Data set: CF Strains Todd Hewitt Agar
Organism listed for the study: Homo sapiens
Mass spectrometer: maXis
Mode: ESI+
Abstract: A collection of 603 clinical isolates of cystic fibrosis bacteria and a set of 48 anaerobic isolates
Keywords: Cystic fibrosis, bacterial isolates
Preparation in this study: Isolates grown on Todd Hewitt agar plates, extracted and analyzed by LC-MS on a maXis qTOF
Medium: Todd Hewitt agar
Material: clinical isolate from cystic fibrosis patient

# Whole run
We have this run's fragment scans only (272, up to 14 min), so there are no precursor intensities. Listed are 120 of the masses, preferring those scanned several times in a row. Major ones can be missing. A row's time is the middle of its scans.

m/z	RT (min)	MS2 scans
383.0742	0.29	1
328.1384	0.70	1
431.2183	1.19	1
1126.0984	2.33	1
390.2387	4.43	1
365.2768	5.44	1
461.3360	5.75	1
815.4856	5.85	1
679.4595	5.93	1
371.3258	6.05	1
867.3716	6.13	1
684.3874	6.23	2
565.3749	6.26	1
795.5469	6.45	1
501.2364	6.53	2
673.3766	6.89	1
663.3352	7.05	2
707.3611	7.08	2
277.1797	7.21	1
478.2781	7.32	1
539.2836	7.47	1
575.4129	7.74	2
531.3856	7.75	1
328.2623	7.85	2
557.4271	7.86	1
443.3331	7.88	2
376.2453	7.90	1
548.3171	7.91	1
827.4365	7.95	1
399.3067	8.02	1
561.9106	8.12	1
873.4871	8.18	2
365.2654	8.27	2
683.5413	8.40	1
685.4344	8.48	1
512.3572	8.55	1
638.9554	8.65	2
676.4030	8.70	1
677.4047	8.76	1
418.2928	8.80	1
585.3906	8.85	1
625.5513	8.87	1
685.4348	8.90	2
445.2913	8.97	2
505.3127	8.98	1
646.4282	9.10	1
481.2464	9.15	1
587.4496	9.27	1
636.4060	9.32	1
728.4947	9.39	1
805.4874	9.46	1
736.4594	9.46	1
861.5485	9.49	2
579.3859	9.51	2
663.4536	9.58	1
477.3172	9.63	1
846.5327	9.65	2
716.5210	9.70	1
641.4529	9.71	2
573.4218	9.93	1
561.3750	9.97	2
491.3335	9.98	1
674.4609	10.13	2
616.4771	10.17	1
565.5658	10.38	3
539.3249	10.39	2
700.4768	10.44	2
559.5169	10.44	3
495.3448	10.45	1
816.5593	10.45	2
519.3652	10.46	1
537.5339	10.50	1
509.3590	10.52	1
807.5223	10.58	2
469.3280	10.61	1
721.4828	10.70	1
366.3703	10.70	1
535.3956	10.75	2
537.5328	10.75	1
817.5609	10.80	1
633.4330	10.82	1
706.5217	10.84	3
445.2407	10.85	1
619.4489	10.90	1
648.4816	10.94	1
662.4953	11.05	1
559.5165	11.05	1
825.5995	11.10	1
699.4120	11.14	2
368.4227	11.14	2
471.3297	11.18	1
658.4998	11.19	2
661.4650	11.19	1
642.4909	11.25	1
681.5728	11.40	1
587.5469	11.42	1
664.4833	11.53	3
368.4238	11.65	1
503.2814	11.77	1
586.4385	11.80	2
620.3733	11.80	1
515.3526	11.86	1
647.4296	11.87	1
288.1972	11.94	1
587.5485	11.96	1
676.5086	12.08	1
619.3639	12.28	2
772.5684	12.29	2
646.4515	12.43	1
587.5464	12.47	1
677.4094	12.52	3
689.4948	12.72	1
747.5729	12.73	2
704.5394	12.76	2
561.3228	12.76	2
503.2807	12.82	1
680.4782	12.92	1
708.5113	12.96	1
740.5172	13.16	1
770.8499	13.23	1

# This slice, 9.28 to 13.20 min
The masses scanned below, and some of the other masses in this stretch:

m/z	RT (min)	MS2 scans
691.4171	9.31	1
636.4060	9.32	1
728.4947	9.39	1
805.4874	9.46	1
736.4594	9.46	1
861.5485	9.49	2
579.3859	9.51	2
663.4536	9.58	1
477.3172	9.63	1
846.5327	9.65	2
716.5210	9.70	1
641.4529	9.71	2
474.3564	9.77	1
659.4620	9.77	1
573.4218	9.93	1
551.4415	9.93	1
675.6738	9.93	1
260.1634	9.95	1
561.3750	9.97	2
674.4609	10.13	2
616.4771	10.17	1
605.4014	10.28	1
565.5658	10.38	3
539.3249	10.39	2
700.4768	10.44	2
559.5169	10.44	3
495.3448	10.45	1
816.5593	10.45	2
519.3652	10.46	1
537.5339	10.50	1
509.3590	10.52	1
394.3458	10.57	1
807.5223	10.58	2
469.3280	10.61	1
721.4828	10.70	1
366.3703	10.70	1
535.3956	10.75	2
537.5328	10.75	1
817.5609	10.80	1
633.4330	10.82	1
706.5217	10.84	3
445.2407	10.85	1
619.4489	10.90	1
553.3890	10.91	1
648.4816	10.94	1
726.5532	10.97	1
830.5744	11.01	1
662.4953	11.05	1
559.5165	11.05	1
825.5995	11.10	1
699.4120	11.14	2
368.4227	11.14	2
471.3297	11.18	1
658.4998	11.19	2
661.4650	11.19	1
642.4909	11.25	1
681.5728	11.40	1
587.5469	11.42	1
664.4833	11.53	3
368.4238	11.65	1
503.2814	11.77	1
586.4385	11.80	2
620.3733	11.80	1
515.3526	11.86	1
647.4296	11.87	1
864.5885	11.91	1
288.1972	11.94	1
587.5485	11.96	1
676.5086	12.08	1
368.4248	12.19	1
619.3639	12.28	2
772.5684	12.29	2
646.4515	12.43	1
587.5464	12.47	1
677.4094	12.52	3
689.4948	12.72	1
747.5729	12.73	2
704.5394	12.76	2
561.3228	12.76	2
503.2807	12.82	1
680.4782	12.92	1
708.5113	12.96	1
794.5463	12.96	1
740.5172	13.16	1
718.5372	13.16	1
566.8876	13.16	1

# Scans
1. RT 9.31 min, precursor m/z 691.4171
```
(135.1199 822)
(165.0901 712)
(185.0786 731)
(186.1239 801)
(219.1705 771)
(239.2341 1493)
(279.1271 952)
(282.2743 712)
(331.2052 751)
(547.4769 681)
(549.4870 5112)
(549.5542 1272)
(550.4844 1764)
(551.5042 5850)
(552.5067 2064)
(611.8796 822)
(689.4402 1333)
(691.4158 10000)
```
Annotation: Ion formula probably C40H60NaO8+. This ion alone may not settle the call. Some main peaks are unassigned, so the spectrum may be mixed.

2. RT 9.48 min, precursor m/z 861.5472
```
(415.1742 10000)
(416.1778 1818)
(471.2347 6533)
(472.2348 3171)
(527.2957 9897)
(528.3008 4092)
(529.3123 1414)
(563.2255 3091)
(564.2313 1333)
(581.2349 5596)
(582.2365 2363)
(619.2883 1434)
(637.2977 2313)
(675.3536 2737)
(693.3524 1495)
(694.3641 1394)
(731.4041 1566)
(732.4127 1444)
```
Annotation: Ion formula probably C45H82O13P+. This ion alone may not settle the call. (p = 0.52).
Peak formulas, by exact mass:
- 527.2957: C24H48O10P+
- 529.3123: C24H50O10P+
- 563.2255: C25H40O12P+
- 581.2349: C25H42O13P+
- 619.2883: C29H48O12P+
- 637.2977: C29H50O13P+
- 675.3536: C33H56O12P+

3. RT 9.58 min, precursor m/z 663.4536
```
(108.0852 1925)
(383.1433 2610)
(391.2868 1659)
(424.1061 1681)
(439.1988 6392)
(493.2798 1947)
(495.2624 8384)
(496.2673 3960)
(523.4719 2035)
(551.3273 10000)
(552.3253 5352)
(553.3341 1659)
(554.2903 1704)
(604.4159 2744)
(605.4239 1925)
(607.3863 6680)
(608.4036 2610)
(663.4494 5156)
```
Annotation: Likely formula C42H63O4P ([M+H]+, ion C42H64O4P+).

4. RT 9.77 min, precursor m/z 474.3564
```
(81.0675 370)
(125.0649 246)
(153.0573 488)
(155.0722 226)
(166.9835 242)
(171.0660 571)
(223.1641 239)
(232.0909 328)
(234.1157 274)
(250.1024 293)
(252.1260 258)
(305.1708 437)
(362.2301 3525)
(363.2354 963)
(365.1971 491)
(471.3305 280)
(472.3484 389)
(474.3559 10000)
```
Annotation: Ion formula probably C29H48NO4+. (p = 0.75).
Peak formulas, by exact mass:
- 171.0660: C8H11O4+
- 362.2301: C21H32NO4+
- 474.3559: precursor

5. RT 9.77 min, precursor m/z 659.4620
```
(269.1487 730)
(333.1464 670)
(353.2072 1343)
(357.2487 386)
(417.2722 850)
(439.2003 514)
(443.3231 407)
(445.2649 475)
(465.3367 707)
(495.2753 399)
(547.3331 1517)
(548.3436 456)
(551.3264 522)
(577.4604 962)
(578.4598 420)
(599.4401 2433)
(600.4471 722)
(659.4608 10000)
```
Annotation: Likely formula C36H64N2O7 ([M+Na]+, ion C36H64N2NaO7+). This scan alone may not settle the call. (p = 0.83).
Peak formulas, by exact mass:
- 357.2487: C20H34N2NaO2+
- 445.2649: C23H38N2NaO5+
- 547.3331: C28H48N2NaO7+
- 577.4604: C34H61N2O5+
- 659.4608: precursor

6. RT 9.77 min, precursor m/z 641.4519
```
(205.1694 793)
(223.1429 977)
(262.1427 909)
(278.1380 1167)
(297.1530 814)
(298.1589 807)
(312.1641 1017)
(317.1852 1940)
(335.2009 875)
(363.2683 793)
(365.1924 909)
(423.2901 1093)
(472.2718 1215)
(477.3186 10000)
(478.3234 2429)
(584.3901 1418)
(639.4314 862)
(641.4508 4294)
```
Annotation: Ranked ion formulas (unconfirmed): C38H61N2O6+ 0.14. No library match.

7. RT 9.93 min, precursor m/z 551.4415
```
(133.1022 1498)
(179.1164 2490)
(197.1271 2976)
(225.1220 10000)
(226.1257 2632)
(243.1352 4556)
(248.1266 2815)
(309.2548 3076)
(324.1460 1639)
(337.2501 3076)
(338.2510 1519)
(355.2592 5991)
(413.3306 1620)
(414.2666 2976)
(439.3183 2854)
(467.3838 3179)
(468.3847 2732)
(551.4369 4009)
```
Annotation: Ranked ion formulas (unconfirmed): C32H59N2O5+ 0.34. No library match.

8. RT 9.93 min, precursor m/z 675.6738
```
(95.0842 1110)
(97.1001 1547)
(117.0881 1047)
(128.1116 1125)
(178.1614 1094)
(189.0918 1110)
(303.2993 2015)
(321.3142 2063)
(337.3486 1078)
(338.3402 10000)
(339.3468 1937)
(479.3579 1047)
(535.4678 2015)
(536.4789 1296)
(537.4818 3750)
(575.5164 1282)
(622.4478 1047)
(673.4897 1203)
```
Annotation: The ion at 338.3402 would be the monomer if this is a proton-bound dimer. By mass alone: 97.1001 C7H13+. No formula scored well. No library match.

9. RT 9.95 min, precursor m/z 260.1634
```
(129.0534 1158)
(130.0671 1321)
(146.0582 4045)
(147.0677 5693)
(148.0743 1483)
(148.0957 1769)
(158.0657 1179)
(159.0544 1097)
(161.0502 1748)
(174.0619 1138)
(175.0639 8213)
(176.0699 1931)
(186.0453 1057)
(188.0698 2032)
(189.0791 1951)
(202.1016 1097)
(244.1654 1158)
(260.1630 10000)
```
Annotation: The ion is C16H22NO2+.

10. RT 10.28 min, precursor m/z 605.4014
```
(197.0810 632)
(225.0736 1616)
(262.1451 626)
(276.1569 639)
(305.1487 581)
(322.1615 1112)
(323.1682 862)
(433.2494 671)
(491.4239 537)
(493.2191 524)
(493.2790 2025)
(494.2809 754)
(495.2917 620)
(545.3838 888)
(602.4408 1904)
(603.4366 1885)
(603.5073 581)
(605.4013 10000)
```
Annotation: No formula scored well. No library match.

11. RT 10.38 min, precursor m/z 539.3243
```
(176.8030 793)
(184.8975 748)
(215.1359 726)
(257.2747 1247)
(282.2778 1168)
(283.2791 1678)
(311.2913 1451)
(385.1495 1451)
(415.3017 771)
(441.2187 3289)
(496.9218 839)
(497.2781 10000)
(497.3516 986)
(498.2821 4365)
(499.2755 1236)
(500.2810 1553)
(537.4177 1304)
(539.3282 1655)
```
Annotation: Likely formula C31H49O4P ([M+Na]+, ion C31H49NaO4P+). (p = 0.85). Class: Organic phosphoric acids and derivatives. This ion alone may not settle the call.
Peak formulas, by exact mass:
- 385.1495: C20H27NaO4P+
- 415.3017: C30H39O+
- 441.2187: C24H35NaO4P+
- 497.2781: C28H43NaO4P+
- 539.3282: precursor

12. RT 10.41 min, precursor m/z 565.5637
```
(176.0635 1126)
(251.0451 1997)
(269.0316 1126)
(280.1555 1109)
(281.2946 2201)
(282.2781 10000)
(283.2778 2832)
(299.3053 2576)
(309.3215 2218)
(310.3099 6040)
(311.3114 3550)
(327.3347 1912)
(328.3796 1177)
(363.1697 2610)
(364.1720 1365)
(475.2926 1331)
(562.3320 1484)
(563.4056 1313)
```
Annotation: The ion is C36H73N2O2+. This scan alone may not settle the call.

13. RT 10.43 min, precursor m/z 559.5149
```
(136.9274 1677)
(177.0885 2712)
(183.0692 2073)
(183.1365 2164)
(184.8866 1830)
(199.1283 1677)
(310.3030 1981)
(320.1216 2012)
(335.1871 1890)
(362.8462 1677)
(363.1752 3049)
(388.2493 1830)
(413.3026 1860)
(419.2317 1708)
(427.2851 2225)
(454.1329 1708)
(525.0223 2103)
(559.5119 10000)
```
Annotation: Ion formula probably C34H68N2NaO2+. This ion alone may not settle the call. Some main peaks are unassigned, so the spectrum may be mixed.

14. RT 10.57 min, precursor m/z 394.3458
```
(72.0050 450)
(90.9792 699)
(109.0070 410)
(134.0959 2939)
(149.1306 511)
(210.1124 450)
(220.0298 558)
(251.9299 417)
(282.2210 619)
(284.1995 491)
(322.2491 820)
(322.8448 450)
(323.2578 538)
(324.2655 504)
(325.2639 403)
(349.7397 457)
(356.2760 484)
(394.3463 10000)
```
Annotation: Ion formula probably C28H44N+.

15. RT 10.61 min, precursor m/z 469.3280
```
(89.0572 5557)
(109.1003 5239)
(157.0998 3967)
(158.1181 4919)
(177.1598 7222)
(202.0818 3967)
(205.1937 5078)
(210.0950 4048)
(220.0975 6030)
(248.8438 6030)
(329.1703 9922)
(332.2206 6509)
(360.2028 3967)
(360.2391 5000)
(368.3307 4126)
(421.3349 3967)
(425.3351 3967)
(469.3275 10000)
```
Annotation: Neutral losses: CO2 to 425.3351. By mass alone: 158.1181 C8H16NO2+. No formula scored well. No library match.

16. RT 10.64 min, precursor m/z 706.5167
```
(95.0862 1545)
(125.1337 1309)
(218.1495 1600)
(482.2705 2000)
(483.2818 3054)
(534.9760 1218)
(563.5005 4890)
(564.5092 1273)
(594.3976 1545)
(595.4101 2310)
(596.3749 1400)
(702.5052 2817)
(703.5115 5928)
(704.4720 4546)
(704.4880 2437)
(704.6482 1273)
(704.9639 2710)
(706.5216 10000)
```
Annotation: By mass alone: 95.0862 C7H11+. No formula scored well. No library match.

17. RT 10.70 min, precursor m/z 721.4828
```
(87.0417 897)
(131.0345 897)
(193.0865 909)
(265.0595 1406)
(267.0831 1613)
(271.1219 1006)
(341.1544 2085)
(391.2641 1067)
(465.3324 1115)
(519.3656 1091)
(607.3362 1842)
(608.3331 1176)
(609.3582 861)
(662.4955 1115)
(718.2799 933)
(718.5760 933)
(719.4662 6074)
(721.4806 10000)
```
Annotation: Ion formula probably C39H71NaO8P+. This ion alone may not settle the call.

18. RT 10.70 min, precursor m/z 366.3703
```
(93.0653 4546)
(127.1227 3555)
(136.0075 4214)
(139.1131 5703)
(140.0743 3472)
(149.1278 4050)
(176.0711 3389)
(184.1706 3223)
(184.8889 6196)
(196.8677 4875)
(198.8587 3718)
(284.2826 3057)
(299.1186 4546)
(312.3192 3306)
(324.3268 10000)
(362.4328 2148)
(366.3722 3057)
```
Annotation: Ion formula probably C24H48NO+. This scan alone may not settle the call. Some main peaks are unassigned, so the spectrum may be mixed.

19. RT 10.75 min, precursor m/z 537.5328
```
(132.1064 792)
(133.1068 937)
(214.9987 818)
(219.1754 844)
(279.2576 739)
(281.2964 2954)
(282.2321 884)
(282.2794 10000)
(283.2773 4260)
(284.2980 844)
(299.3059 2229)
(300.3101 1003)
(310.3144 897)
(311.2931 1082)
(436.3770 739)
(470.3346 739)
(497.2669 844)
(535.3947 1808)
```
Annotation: Ion formula probably C34H69N2O2+. This scan alone may not settle the call. (p = 0.80).
Peak formulas, by exact mass:
- 219.1754: C15H23O+
- 281.2964: C18H37N2+
- 282.2794: C18H36NO+
- 299.3059: C18H39N2O+
- 311.2931: C20H39O2+
Candidates for C34H68N2O2 [M+H]+, with the chance of each:
- N-[2-(hexadecanoylamino)ethyl]hexadecanamide, CCCCCCCCCCCCCCCC(=O)NCCNC(=O)CCCCCCCCCCCCCCC 0.28
- 2-hexyl-N-[2-(2-hexyldecanoylamino)ethyl]decanamide, CCCCCCCCC(CCCCCC)C(=O)NCCNC(=O)C(CCCCCC)CCCCCCCC 0.03
- other 0.69

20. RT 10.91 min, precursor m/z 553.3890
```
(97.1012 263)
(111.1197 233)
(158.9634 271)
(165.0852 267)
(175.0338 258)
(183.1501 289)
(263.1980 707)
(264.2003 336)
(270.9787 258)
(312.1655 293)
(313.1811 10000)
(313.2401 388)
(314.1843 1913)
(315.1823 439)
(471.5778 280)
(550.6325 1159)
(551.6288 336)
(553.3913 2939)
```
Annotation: Ion formula probably C30H58NaO5S+. (p = 0.67).
Candidates for C30H58O5S [M+Na]+, with the chance of each:
- Didodecyl 3,3'-sulphinylbispropionate, CCCCCCCCCCCCOC(=O)CC[S+]([O-])CCC(=O)OCCCCCCCCCCCC 0.35
- other 0.65

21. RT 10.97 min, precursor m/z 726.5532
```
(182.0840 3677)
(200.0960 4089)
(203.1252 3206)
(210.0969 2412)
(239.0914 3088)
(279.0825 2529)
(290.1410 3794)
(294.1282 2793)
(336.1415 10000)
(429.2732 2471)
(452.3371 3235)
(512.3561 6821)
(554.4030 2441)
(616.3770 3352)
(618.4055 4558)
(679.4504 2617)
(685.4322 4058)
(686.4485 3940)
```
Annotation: Ion formula probably C41H76NO9+. This scan alone may not settle the call. (p = 0.71).
Peak formulas, by exact mass:
- 210.0969: C7H16NO6+
- 239.0914: C12H15O5+
- 336.1415: C17H22NO6+
- 452.3371: C26H46NO5+
- 512.3561: C28H50NO7+
- 554.4030: C31H56NO7+

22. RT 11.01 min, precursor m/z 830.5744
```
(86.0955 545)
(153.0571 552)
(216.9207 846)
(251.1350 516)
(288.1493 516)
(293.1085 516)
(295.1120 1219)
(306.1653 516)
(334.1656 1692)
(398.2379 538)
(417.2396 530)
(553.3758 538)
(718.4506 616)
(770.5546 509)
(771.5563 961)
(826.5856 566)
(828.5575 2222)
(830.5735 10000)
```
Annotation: Neutral losses: C2H4O2 to 770.5546. By mass alone: 86.0955 C5H12N+. No formula scored well. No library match.

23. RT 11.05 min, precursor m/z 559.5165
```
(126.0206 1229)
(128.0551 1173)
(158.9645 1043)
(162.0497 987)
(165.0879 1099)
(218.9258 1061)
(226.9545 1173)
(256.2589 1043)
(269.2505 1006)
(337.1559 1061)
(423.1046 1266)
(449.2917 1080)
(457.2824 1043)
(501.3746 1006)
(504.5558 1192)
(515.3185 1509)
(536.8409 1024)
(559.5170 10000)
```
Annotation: Ion formula probably C34H68N2NaO2+. This ion alone may not settle the call.

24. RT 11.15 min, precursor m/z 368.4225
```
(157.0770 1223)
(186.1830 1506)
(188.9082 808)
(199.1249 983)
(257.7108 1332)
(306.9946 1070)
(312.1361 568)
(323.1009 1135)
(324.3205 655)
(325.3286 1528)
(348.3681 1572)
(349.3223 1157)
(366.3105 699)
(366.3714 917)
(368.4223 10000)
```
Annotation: Ion formula probably C25H54N+. This scan alone may not settle the call. Some main peaks are unassigned, so the spectrum may be mixed.

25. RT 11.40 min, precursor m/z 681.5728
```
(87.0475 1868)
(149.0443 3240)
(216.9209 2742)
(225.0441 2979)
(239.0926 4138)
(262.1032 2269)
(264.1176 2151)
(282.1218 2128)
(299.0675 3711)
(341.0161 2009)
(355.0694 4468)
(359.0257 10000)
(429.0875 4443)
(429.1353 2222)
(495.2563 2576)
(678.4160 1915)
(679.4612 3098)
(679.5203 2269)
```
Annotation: Reads as siloxane background ion. This scan alone may not settle the call. (p = 0.83)

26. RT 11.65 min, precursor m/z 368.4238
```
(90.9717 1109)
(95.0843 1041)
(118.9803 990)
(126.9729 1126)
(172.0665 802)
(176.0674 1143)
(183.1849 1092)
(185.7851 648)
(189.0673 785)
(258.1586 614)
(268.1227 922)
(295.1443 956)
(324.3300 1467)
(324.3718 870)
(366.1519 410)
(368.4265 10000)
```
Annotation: The ion is C25H54N+. This scan alone may not settle the call.

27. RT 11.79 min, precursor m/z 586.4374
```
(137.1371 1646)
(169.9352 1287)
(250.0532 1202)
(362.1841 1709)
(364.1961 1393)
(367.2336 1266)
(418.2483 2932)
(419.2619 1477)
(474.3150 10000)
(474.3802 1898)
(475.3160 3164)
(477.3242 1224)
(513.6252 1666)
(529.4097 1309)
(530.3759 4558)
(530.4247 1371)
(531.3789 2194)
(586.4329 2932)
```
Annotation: Ion formula probably C38H56N3O2+. This scan alone may not settle the call.

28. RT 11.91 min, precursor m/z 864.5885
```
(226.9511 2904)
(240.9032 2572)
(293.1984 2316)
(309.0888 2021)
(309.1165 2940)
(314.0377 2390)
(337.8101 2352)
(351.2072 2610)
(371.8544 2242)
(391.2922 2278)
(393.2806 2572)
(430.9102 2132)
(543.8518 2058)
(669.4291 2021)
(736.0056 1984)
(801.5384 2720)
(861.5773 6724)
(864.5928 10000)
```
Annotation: No formula scored well. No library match.

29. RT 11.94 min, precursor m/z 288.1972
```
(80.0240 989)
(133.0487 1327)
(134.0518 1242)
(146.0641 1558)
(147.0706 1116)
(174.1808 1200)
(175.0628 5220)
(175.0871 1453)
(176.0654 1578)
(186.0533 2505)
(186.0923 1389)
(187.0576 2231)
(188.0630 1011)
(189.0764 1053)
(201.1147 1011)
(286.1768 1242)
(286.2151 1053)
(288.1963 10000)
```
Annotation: Ion formula probably C18H26NO2+.

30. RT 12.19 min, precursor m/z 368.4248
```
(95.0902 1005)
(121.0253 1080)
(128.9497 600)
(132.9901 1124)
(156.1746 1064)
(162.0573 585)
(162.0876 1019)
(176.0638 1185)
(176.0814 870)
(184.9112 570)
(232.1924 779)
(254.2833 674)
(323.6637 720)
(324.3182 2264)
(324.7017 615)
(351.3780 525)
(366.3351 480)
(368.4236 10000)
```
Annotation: Ion formula probably C25H54N+. This scan alone may not settle the call.

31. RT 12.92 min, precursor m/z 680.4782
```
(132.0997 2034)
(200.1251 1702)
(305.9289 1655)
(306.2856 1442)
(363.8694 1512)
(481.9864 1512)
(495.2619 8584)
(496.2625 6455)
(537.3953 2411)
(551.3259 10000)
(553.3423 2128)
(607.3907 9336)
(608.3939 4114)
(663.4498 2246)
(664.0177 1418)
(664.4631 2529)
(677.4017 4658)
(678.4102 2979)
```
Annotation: Ion formula probably C42H67NO4P+. (p = 0.58).
Peak formulas, by exact mass:
- 495.2619: C30H40O4P+
- 496.2625: C29H39NO4P+
- 551.3259: C34H48O4P+
- 553.3423: C34H50O4P+
- 607.3907: C38H56O4P+
- 663.4498: C42H64O4P+

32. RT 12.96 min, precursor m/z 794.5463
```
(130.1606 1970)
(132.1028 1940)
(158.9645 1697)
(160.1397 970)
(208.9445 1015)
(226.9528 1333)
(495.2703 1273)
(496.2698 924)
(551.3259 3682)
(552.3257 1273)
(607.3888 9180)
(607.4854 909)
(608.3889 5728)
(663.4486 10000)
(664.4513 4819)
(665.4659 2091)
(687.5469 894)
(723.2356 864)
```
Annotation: By mass alone: 132.1028 C6H14NO2+. No formula scored well. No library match.

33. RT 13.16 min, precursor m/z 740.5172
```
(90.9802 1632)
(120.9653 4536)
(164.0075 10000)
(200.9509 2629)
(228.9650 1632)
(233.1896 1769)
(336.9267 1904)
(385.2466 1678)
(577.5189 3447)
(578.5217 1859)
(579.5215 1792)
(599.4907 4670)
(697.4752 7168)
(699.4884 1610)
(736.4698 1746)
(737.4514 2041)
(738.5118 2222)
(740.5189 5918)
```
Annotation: Likely formula C39H76NO8P ([M+Na]+, ion C39H76NNaO8P+). (p = 0.75).
Peak formulas, by exact mass:
- 164.0075: C2H8NNaO4P+
- 233.1896: C16H25O+
- 697.4752: C37H71NaO8P+

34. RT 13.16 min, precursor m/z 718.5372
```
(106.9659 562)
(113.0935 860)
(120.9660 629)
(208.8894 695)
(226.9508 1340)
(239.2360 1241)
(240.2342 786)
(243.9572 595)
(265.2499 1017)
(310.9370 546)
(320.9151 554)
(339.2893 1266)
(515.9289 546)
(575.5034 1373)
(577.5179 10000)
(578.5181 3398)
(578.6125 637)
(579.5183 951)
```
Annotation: Elutes with scan 33, and together they fit one molecule, C39H76NO8P, as [M+Na]+ there and [M+H]+ here. Level 3: PE 34:1 | C39H76NO8P | [M+H]+.
Peak formulas, by exact mass:
- 239.2360: C16H31O+
- 265.2499: C18H33O+
- 339.2893: C21H39O3+
- 575.5034: C37H67O4+
- 577.5179: C37H69O4+

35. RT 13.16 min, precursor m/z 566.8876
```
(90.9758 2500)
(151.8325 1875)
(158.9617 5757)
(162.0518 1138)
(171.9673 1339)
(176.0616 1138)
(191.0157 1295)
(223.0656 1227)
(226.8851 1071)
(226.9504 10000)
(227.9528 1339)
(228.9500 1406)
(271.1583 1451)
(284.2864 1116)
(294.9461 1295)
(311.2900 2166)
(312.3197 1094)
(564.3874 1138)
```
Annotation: Reads as salt cluster ion. This scan alone may not settle the call. (p = 0.76)

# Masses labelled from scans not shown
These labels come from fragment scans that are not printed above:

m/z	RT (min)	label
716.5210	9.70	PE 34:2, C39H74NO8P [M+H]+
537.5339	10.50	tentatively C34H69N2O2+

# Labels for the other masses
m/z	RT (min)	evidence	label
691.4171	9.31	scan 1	tentatively C40H60NaO8+ (the spectrum may be mixed)
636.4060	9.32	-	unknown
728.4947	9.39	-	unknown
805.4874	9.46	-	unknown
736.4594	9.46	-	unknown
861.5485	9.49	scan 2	tentatively C45H82O13P+
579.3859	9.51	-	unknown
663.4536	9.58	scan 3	probably C42H63O4P [M+H]+
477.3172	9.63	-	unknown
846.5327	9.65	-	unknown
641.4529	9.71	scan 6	unknown
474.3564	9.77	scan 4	tentatively C29H48NO4+
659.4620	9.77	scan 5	probably C36H64N2O7 [M+Na]+
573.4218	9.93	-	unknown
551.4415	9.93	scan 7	unknown
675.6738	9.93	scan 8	unknown
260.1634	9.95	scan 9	probably C16H22NO2+
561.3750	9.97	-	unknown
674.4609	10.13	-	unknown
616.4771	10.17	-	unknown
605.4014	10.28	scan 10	unknown
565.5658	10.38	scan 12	probably C36H73N2O2+
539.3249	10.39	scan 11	probably C31H49O4P [M+Na]+
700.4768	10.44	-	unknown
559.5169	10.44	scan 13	tentatively C34H68N2NaO2+ (the spectrum may be mixed)
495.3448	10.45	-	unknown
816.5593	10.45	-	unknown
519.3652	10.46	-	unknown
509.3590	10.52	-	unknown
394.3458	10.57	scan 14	tentatively C28H44N+
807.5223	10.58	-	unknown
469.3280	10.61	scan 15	unknown
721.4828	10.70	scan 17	tentatively C39H71NaO8P+
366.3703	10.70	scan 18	tentatively C24H48NO+ (the spectrum may be mixed)
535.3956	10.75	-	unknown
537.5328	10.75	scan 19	tentatively C34H69N2O2+
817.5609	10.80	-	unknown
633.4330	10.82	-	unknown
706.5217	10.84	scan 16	unknown
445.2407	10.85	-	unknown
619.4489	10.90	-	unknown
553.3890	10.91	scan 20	tentatively C30H58NaO5S+
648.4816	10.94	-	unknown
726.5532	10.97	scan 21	tentatively C41H76NO9+
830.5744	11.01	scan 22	unknown
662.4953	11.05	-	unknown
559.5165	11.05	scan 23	tentatively C34H68N2NaO2+
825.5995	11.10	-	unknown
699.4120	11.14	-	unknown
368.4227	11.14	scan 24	tentatively C25H54N+ (the spectrum may be mixed)
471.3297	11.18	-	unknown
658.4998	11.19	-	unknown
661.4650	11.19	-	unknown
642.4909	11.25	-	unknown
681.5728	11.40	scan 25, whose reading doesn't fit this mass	unknown
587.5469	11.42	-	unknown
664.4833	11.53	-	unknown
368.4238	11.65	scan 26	probably C25H54N+
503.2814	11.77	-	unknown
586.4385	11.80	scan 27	tentatively C38H56N3O2+
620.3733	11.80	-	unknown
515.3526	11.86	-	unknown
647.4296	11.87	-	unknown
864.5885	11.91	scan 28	unknown
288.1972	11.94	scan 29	tentatively C18H26NO2+
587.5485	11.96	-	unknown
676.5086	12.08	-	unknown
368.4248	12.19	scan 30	tentatively C25H54N+
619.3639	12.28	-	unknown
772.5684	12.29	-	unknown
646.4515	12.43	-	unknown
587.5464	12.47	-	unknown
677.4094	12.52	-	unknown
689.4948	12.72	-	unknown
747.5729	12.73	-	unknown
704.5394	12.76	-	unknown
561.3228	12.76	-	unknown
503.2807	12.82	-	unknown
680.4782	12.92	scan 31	tentatively C42H67NO4P+
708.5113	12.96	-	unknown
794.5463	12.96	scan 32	unknown
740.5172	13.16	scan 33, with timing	probably [M+Na]+ of the molecule that gives 718.5372 (PE 34:1)
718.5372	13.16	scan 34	PE 34:1, C39H76NO8P [M+H]+
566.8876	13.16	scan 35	probably a salt cluster ion

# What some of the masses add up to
- At 13.16 min, 2 masses probably come from one molecule, PE 34:1 (C39H76NO8P): 718.5372 [M+H]+ and 740.5172 [M+Na]+.